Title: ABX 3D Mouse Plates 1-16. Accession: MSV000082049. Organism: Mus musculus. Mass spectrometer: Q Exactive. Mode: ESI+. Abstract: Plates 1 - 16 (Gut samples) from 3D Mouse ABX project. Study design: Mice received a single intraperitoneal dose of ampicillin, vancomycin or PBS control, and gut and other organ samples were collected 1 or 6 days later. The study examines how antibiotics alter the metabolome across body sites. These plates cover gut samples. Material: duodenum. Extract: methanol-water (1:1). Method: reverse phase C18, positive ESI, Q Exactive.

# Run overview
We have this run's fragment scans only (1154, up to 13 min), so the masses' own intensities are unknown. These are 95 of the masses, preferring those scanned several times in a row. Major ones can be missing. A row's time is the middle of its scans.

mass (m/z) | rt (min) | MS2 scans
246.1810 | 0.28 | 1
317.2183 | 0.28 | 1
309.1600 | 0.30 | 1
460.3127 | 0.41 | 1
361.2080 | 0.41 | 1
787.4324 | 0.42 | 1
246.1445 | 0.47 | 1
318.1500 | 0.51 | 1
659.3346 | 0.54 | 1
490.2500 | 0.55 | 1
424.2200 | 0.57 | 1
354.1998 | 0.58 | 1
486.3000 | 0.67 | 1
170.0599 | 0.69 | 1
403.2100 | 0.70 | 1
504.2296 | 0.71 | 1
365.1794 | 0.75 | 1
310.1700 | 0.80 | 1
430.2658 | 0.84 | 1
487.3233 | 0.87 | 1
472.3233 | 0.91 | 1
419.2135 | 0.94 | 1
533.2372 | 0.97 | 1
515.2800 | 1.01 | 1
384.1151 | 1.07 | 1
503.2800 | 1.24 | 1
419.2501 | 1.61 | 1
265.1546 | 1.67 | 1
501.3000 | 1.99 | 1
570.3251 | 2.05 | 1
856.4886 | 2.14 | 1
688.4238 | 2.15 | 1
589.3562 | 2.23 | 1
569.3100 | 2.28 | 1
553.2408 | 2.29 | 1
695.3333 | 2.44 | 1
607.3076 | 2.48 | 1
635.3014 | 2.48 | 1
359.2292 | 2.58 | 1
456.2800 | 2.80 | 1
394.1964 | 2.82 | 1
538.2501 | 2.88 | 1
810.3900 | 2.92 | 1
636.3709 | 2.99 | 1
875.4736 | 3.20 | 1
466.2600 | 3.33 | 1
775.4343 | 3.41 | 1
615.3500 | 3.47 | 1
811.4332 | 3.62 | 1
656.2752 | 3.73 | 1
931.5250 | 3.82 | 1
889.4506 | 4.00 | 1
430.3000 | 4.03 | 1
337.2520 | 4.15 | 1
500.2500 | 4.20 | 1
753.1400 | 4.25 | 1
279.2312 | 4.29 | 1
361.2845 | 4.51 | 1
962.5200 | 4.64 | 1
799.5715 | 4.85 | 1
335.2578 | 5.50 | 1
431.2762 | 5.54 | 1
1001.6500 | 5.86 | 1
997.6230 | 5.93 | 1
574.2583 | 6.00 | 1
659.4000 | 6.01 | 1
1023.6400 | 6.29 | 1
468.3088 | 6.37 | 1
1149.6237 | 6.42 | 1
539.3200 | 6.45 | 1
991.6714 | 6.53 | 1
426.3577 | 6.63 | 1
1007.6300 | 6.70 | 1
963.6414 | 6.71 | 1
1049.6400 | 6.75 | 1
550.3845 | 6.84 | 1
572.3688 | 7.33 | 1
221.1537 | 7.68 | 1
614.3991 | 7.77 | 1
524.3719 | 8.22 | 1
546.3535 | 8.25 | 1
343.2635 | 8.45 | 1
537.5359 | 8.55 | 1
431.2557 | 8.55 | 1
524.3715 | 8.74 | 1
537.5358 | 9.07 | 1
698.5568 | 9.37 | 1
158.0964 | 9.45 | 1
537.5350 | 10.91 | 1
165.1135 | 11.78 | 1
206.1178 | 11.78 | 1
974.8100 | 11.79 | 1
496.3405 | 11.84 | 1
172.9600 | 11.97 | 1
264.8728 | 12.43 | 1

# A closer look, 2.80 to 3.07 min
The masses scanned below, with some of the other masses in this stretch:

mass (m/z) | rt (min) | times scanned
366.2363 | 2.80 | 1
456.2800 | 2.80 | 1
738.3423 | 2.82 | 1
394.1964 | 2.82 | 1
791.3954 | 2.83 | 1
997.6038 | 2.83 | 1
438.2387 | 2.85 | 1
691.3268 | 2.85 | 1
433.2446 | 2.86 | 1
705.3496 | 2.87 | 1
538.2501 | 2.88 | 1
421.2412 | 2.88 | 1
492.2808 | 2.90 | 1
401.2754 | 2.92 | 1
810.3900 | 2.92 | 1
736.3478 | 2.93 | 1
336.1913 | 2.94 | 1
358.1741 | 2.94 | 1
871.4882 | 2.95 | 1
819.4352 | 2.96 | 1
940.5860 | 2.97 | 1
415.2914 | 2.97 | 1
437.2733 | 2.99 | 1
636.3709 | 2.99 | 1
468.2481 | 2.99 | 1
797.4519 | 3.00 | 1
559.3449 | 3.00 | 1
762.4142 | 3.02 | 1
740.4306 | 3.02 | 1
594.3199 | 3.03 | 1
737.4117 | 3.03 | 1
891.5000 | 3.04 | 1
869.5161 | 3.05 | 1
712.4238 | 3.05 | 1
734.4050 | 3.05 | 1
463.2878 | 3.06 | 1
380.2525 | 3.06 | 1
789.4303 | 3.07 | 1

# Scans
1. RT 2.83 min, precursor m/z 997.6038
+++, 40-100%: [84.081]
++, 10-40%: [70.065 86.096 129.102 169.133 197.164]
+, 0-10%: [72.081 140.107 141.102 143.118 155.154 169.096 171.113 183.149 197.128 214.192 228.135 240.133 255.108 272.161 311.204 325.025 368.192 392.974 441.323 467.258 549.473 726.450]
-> Tentative composition C45H81N12O13+.
Assigned peaks:
- 70.065 C4H8N+
- 72.081 C4H10N+
- 84.081 C5H10N+
- 86.096 C5H12N+
- 169.133 C9H17N2O+
- 183.149 C10H19N2O+
- 197.128 C10H17N2O2+
- 197.164 C11H21N2O+
- 228.135 C10H18N3O3+
- 272.161 C12H22N3O4+

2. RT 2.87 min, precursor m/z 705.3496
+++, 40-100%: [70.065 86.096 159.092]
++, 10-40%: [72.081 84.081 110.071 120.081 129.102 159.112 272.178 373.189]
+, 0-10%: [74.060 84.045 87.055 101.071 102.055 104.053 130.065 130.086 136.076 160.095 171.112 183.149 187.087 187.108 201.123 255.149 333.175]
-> Fragments with one fitting formula: 159.092 C10H11N2+, 120.081 C8H10N+, 110.071 C5H8N3+, 101.071 C4H9N2O+, 86.096 C5H12N+, 84.081 C5H10N+, 84.045 C4H6NO+, 72.081 C4H10N+, 70.065 C4H8N+. Possible markers: 159.092 (tryptophan immonium), 110.071 (histidine immonium), 86.096 (leucine or isoleucine immonium). No formula scored well. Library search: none.

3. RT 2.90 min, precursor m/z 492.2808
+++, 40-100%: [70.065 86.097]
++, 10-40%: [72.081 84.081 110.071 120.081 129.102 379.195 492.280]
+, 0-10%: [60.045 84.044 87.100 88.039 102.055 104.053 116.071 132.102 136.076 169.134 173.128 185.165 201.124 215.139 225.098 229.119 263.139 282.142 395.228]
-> Fragments with one fitting formula: 136.076 C8H10NO+, 132.102 C6H14NO2+, 120.081 C8H10N+, 116.071 C5H10NO2+, 110.071 C5H8N3+, 102.055 C4H8NO2+, 88.039 C3H6NO2+, 86.097 C5H12N+, 84.081 C5H10N+, 84.044 C4H6NO+, 72.081 C4H10N+, 70.065 C4H8N+, 60.045 C2H6NO+. Possible markers: 110.071 (histidine immonium), 86.097 (leucine or isoleucine immonium), 84.081 (lysine or pipecolate immonium). No formula scored well. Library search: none.

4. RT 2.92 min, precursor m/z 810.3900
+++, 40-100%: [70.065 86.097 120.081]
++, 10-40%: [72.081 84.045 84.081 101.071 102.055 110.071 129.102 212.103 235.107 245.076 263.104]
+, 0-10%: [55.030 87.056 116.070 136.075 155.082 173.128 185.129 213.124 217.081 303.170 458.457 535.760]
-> Tentative composition C36H56N7O14+.
Assigned peaks:
- 55.030 C2H3N2+
- 70.065 C4H8N+
- 72.081 C4H10N+
- 84.045 C4H6NO+
- 84.081 C5H10N+
- 86.097 C5H12N+
- 87.056 C3H7N2O+
- 101.071 C4H9N2O+
- 102.055 C4H8NO2+
- 110.071 C5H8N3+
- 116.070 C5H10NO2+
- 120.081 C8H10N+
- 136.075 C8H10NO+
- 155.082 C7H11N2O2+
- 173.128 C8H17N2O2+
- 185.129 C9H17N2O2+
- 212.103 C9H14N3O3+
- 213.124 C10H17N2O3+
- 217.081 C8H13N2O5+
- 235.107 C12H15N2O3+
- 245.076 C9H13N2O6+
- 303.170 C17H23N2O3+

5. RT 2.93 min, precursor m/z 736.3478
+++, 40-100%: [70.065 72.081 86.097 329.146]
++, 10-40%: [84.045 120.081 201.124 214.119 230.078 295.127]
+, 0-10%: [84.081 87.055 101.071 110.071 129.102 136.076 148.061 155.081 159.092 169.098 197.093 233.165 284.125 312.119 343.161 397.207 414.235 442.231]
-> Ion C33H50N7O12+, likely [M+H]+ of C33H49N7O12; structure open.
Assigned peaks:
- 70.065 C4H8N+
- 72.081 C4H10N+
- 84.045 C4H6NO+
- 84.081 C5H10N+
- 86.097 C5H12N+
- 110.071 C5H8N3+
- 120.081 C8H10N+
- 136.076 C8H10NO+
- 155.081 C7H11N2O2+
- 159.092 C10H11N2+
- 169.098 C8H13N2O2+
- 197.093 C9H13N2O3+
- 201.124 C9H17N2O3+
- 214.119 C9H16N3O3+
- 442.231 C19H32N5O7+
Ranked candidates for C33H49N7O12 [M+H]+:
- CCC(C)C(NC(=O)C(CC(=O)O)NC(=O)C(CC(N)=O)NC(=O)C(N)C(C)C)C(=O)NC(Cc1ccccc1)C(=O)NC(CCC(=O)O)C(=O)O (in silico) 0.10
- other 0.90

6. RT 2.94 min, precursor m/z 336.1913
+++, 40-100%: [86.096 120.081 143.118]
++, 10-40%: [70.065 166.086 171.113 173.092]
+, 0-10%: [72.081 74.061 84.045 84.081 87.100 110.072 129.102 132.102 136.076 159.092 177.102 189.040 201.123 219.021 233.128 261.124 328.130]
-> Ion C17H26N3O4+, likely [M+H]+ of C17H25N3O4; structure open.
Assigned peaks:
- 70.065 C4H8N+
- 72.081 C4H10N+
- 84.081 C5H10N+
- 86.096 C5H12N+
- 120.081 C8H10N+
- 136.076 C8H10NO+
- 143.118 C7H15N2O+
- 166.086 C9H12NO2+
- 171.113 C8H15N2O2+
- 173.092 C7H13N2O3+
- 177.102 C10H13N2O+
Ranked candidates for C17H25N3O4 [M+H]+:
- Gly-Ile-Phe, CCC(C)C(NC(=O)CN)C(=O)NC(Cc1ccccc1)C(=O)O 0.22
- Gly-Leu-Phe, CC(C)CC(NC(=O)CN)C(=O)NC(Cc1ccccc1)C(=O)O 0.19
- other 0.59

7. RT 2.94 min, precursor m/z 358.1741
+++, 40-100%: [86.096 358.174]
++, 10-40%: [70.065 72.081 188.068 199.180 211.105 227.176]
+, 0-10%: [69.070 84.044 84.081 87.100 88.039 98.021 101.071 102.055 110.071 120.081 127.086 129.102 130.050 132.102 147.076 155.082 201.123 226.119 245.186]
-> Comes out with scan 6, and the two masses fit one molecule, C17H25N3O4, as [M+H]+ there and [M+Na]+ here. The ion is then C17H25N3NaO4+.
Assigned peaks:
- 70.065 C4H8N+
- 72.081 C4H10N+
- 84.044 C4H6NO+
- 84.081 C5H10N+
- 86.096 C5H12N+
- 120.081 C8H10N+
- 130.050 C5H8NO3+
- 147.076 C5H11N2O3+
- 155.082 C7H11N2O2+
- 188.068 C9H11NNaO2+
- 199.180 C11H23N2O+
- 211.105 C8H16N2NaO3+
- 227.176 C12H23N2O2+
- 358.174 precursor
Ranked candidates for C17H25N3O4 [M+Na]+:
- Leu-Gly-Phe, CC(C)CC(N)C(=O)NCC(=O)NC(Cc1ccccc1)C(=O)O 0.07
- Ile-Gly-Phe, CCC(C)C(N)C(=O)NCC(=O)NC(Cc1ccccc1)C(=O)O 0.05
- Gly-Leu-Phe, CC(C)CC(NC(=O)CN)C(=O)NC(Cc1ccccc1)C(=O)O 0.03
- other 0.85

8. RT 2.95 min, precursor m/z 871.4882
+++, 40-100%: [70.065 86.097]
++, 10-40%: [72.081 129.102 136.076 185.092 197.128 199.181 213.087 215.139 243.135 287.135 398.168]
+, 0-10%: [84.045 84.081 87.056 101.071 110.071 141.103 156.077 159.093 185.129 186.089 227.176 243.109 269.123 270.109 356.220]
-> Tentative composition C38H67N10O13+. Another ion of the same compound would help confirm this.
Assigned peaks:
- 70.065 C4H8N+
- 72.081 C4H10N+
- 84.045 C4H6NO+
- 84.081 C5H10N+
- 86.097 C5H12N+
- 87.056 C3H7N2O+
- 101.071 C4H9N2O+
- 110.071 C5H8N3+
- 136.076 C8H10NO+
- 141.103 C7H13N2O+
- 156.077 C6H10N3O2+
- 159.093 C10H11N2+
- 185.092 C8H13N2O3+
- 185.129 C9H17N2O2+
- 197.128 C10H17N2O2+
- 199.181 C11H23N2O+
- 213.087 C9H13N2O4+
- 215.139 C10H19N2O3+
- 227.176 C12H23N2O2+
- 356.220 C18H26N7O+

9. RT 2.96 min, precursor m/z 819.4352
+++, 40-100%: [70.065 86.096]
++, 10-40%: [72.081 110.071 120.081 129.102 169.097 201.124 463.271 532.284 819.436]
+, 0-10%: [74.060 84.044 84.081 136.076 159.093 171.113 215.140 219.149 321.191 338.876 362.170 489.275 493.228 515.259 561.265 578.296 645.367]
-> Tentative composition C35H60N10NaO11+. Another ion of the same compound would help confirm this.
Assigned peaks:
- 70.065 C4H8N+
- 72.081 C4H10N+
- 74.060 C3H8NO+
- 84.044 C4H6NO+
- 84.081 C5H10N+
- 86.096 C5H12N+
- 110.071 C5H8N3+
- 120.081 C8H10N+
- 136.076 C8H10NO+
- 169.097 C8H13N2O2+
- 171.113 C8H15N2O2+
- 219.149 C13H19N2O+
- 819.436 precursor

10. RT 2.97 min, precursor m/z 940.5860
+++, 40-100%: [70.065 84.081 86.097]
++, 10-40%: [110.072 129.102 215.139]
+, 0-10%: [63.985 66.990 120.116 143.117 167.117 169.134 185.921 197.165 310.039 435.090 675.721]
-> Ion C43H78N11O12+, likely [M+H]+ of C43H77N11O12; structure open.
Assigned peaks:
- 70.065 C4H8N+
- 84.081 C5H10N+
- 86.097 C5H12N+
- 110.072 C5H8N3+
- 143.117 C7H15N2O+
- 167.117 C9H15N2O+
- 169.134 C9H17N2O+
- 197.165 C11H21N2O+
- 215.139 C10H19N2O3+

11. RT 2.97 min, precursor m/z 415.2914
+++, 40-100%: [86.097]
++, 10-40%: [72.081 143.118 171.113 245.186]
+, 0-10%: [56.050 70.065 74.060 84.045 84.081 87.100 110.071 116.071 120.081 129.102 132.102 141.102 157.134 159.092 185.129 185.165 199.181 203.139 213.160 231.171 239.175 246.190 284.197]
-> Tentatively CC(C)CC(NC(=O)C(CC(C)C)NC(=O)C(NC(=O)C(C)N)C(C)C)C(=O)O or a related isomer (C20H38N4O5, [M+H]+).
Assigned peaks:
- 70.065 C4H8N+
- 72.081 C4H10N+
- 84.081 C5H10N+
- 86.097 C5H12N+
- 132.102 C6H14NO2+
- 143.118 C7H15N2O+
- 171.113 C8H15N2O2+
- 185.165 C10H21N2O+
- 245.186 C12H25N2O3+
- 284.197 C14H26N3O3+

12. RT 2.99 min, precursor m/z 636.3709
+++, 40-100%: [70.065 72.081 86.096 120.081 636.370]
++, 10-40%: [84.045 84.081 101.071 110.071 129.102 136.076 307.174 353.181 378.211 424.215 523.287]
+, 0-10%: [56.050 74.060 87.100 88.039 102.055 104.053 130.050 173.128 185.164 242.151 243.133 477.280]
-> Tentative composition C28H51N7NaO8+. Another ion of the same compound would help confirm this.
Assigned peaks:
- 56.050 C3H6N+
- 70.065 C4H8N+
- 72.081 C4H10N+
- 74.060 C3H8NO+
- 84.045 C4H6NO+
- 84.081 C5H10N+
- 86.096 C5H12N+
- 88.039 C3H6NO2+
- 101.071 C4H9N2O+
- 102.055 C4H8NO2+
- 110.071 C5H8N3+
- 120.081 C8H10N+
- 130.050 C5H8NO3+
- 136.076 C8H10NO+
- 173.128 C8H17N2O2+
- 243.133 C10H16N6Na+
- 353.181 C16H25N4O5+
- 424.215 C14H30N7O8+
- 477.280 C21H38N6NaO5+
- 636.370 precursor

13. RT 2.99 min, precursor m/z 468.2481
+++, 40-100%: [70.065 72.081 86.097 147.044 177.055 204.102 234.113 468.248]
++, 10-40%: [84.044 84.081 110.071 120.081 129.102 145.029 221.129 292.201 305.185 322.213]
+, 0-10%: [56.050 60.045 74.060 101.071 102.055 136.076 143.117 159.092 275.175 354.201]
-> Tentatively COc1cc(C=CC(=O)N(CCCCN)CCCNC(=O)C=Cc2ccc(O)cc2)ccc1O or a related isomer (C26H33N3O5, [M+H]+). Likely class: Cinnamic acids and derivatives.
Assigned peaks:
- 56.050 C3H6N+
- 60.045 C2H6NO+
- 70.065 C4H8N+
- 72.081 C4H10N+
- 74.060 C3H8NO+
- 84.044 C4H6NO+
- 84.081 C5H10N+
- 86.097 C5H12N+
- 101.071 C4H9N2O+
- 102.055 C4H8NO2+
- 110.071 C5H8N3+
- 120.081 C8H10N+
- 136.076 C8H10NO+
- 143.117 C7H15N2O+
- 145.029 C9H5O2+
- 147.044 C9H7O2+
- 159.092 C10H11N2+
- 177.055 C10H9O3+
- 204.102 C12H14NO2+
- 221.129 C12H17N2O2+
- 234.113 C13H16NO3+
- 275.175 C16H23N2O2+
- 292.201 C16H26N3O2+
- 305.185 C17H25N2O3+
- 322.213 C17H28N3O3+
- 468.248 precursor
Ranked candidates for C26H33N3O5 [M+H]+:
- COc1cc(C=CC(=O)N(CCCCN)CCCNC(=O)C=Cc2ccc(O)cc2)ccc1O 0.09
- COc1cc(C=CC(=O)NCCCCNCCCNC(=O)C=Cc2ccc(O)cc2)ccc1O 0.07
- COc1cc(C=CC(=O)NCCCN(CCCCN)C(=O)C=Cc2ccc(O)cc2)ccc1O 0.06
- COc1cc(C=CC(=O)NCCCNCCCCNC(=O)C=Cc2ccc(O)cc2)ccc1O 0.06
- other 0.72

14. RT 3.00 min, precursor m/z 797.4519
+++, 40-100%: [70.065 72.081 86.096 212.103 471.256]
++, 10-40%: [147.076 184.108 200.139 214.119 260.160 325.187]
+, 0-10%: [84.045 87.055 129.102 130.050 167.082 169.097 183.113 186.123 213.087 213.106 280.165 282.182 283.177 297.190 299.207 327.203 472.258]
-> Ion C35H61N10O11+, likely [M+H]+ of C35H60N10O11; structure open.
Assigned peaks:
- 70.065 C4H8N+
- 72.081 C4H10N+
- 84.045 C4H6NO+
- 86.096 C5H12N+
- 87.055 C3H7N2O+
- 130.050 C5H8NO3+
- 147.076 C5H11N2O3+
- 167.082 C8H11N2O2+
- 169.097 C8H13N2O2+
- 183.113 C9H15N2O2+
- 184.108 C8H14N3O2+
- 186.123 C8H16N3O2+
- 200.139 C9H18N3O2+
- 212.103 C9H14N3O3+
- 214.119 C9H16N3O3+
- 260.160 C11H22N3O4+
- 280.165 C14H22N3O3+
- 299.207 C14H27N4O3+

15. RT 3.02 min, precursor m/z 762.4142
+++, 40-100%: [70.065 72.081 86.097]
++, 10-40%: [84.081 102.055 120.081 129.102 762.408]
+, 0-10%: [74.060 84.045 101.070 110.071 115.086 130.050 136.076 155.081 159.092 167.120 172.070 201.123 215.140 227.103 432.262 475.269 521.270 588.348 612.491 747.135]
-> Fragments with one fitting formula: 159.092 C10H11N2+, 136.076 C8H10NO+, 120.081 C8H10N+, 110.071 C5H8N3+, 102.055 C4H8NO2+, 86.097 C5H12N+, 84.081 C5H10N+, 84.045 C4H6NO+, 74.060 C3H8NO+, 72.081 C4H10N+, 70.065 C4H8N+. Possible markers: 120.081 (phenylalanine immonium), 86.097 (leucine or isoleucine immonium), 84.081 (lysine or pipecolate immonium). No formula scored well. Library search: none.

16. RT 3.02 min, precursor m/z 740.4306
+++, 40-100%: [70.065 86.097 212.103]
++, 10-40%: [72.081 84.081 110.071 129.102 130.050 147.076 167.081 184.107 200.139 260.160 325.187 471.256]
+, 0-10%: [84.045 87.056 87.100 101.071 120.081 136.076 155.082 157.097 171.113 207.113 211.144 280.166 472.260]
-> Fragments with one fitting formula: 167.081 C8H11N2O2+, 157.097 C7H13N2O2+, 155.082 C7H11N2O2+, 147.076 C5H11N2O3+, 136.076 C8H10NO+, 130.050 C5H8NO3+, 120.081 C8H10N+, 110.071 C5H8N3+, 101.071 C4H9N2O+, 87.056 C3H7N2O+, 86.097 C5H12N+, 84.081 C5H10N+, 84.045 C4H6NO+, 72.081 C4H10N+, 70.065 C4H8N+. Possible markers: 86.097 (leucine or isoleucine immonium), 70.065 (proline immonium). No formula scored well. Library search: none.

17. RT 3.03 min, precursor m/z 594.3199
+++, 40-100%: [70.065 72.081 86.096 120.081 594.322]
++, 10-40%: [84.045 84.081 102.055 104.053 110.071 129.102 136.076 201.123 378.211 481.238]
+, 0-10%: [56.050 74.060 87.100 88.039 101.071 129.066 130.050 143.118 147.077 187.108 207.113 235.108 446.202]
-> Fragments with one fitting formula: 147.077 C5H11N2O3+, 143.118 C7H15N2O+, 136.076 C8H10NO+, 130.050 C5H8NO3+, 129.066 C5H9N2O2+, 120.081 C8H10N+, 110.071 C5H8N3+, 102.055 C4H8NO2+, 101.071 C4H9N2O+, 88.039 C3H6NO2+, 86.096 C5H12N+, 84.081 C5H10N+, 84.045 C4H6NO+, 74.060 C3H8NO+, 72.081 C4H10N+, 70.065 C4H8N+, 56.050 C3H6N+. Possible markers: 136.076 (tyrosine immonium), 120.081 (phenylalanine immonium), 110.071 (histidine immonium). Candidate ion formulas, none certain: C30H48N3O7S+ 0.39. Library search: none.

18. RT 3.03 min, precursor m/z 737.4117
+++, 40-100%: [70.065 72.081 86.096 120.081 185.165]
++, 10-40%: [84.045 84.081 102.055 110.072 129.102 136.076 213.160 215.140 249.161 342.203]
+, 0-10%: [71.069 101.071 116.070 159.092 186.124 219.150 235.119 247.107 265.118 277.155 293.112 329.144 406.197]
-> Fragments with one fitting formula: 136.076 C8H10NO+, 120.081 C8H10N+, 110.072 C5H8N3+, 102.055 C4H8NO2+, 101.071 C4H9N2O+, 86.096 C5H12N+, 84.081 C5H10N+, 84.045 C4H6NO+, 72.081 C4H10N+, 70.065 C4H8N+. Possible markers: 136.076 (tyrosine immonium), 120.081 (phenylalanine immonium), 110.072 (histidine immonium). Candidate ion formulas, none certain: C40H57N4O9+ 0.09. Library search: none.

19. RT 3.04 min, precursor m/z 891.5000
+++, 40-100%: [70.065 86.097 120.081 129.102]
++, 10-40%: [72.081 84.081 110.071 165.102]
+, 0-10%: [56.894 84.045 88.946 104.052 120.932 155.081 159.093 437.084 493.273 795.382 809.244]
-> Fragments with one fitting formula: 165.102 C9H13N2O+, 155.081 C7H11N2O2+, 120.081 C8H10N+, 110.071 C5H8N3+, 86.097 C5H12N+, 84.081 C5H10N+, 84.045 C4H6NO+, 72.081 C4H10N+, 70.065 C4H8N+. Possible markers: 120.081 (phenylalanine immonium), 86.097 (leucine or isoleucine immonium), 70.065 (proline immonium). No formula scored well. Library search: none.

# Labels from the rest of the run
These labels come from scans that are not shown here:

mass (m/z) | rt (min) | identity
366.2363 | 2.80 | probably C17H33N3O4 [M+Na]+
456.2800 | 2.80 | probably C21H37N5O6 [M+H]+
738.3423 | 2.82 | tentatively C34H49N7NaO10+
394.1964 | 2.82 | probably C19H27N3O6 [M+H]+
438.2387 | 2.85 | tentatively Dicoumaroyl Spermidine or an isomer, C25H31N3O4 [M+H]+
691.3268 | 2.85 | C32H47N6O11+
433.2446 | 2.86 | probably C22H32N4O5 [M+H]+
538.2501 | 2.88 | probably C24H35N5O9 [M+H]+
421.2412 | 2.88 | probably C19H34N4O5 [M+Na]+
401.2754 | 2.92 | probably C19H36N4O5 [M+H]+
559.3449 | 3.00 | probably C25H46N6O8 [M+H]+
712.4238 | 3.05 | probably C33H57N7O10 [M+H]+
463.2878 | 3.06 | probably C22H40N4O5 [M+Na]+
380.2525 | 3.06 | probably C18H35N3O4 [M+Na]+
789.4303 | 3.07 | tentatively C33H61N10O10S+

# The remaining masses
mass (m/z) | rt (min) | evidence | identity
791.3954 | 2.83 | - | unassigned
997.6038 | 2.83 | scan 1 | tentatively C45H81N12O13+
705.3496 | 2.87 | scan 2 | unassigned
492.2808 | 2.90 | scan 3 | unassigned
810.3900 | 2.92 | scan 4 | tentatively C36H56N7O14+
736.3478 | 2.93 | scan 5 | probably C33H49N7O12 [M+H]+
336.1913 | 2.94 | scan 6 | probably C17H25N3O4 [M+H]+
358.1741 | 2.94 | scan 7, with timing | probably [M+Na]+ of the molecule that gives 336.1913 (C17H25N3O4)
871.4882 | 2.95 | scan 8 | tentatively C38H67N10O13+
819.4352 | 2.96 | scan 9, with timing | probably [M+Na]+ of the molecule that gives 797.4519 (C35H60N10O11)
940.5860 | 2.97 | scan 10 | probably C43H77N11O12 [M+H]+
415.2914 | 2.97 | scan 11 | tentatively CC(C)CC(NC(=O)C(CC(C)C)NC(=O)C(NC(=O)C(C)N)C(C)C)C(=O)O or an isomer, C20H38N4O5 [M+H]+
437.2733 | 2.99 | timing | probably [M+Na]+ of the molecule that gives 415.2914 (C20H38N4O5)
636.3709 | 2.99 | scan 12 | tentatively C28H51N7NaO8+
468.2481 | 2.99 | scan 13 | tentatively COc1cc(C=CC(=O)N(CCCCN)CCCNC(=O)C=Cc2ccc(O)cc2)ccc1O or an isomer, C26H33N3O5 [M+H]+
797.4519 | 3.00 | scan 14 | probably C35H60N10O11 [M+H]+
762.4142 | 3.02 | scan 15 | unassigned
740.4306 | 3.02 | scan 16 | unassigned
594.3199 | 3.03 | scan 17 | unassigned
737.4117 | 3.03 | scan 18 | unassigned
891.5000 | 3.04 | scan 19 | unassigned
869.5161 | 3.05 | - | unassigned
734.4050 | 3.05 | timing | probably [M+Na]+ of the molecule that gives 712.4238 (C33H57N7O10)

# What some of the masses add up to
- At 2.94 min, 2 masses probably come from one molecule, C17H25N3O4: 336.1913 [M+H]+ and 358.1741 [M+Na]+.
- At 2.97 min, 2 masses probably come from one molecule, tentatively CC(C)CC(NC(=O)C(CC(C)C)NC(=O)C(NC(=O)C(C)N)C(C)C)C(=O)O or an isomer (C20H38N4O5): 415.2914 [M+H]+ and 437.2733 [M+Na]+.
- At 3.00 min, 2 masses probably come from one molecule, C35H60N10O11: 797.4519 [M+H]+ and 819.4352 [M+Na]+.
- At 3.05 min, 2 masses probably come from one molecule, C33H57N7O10: 712.4238 [M+H]+ and 734.4050 [M+Na]+.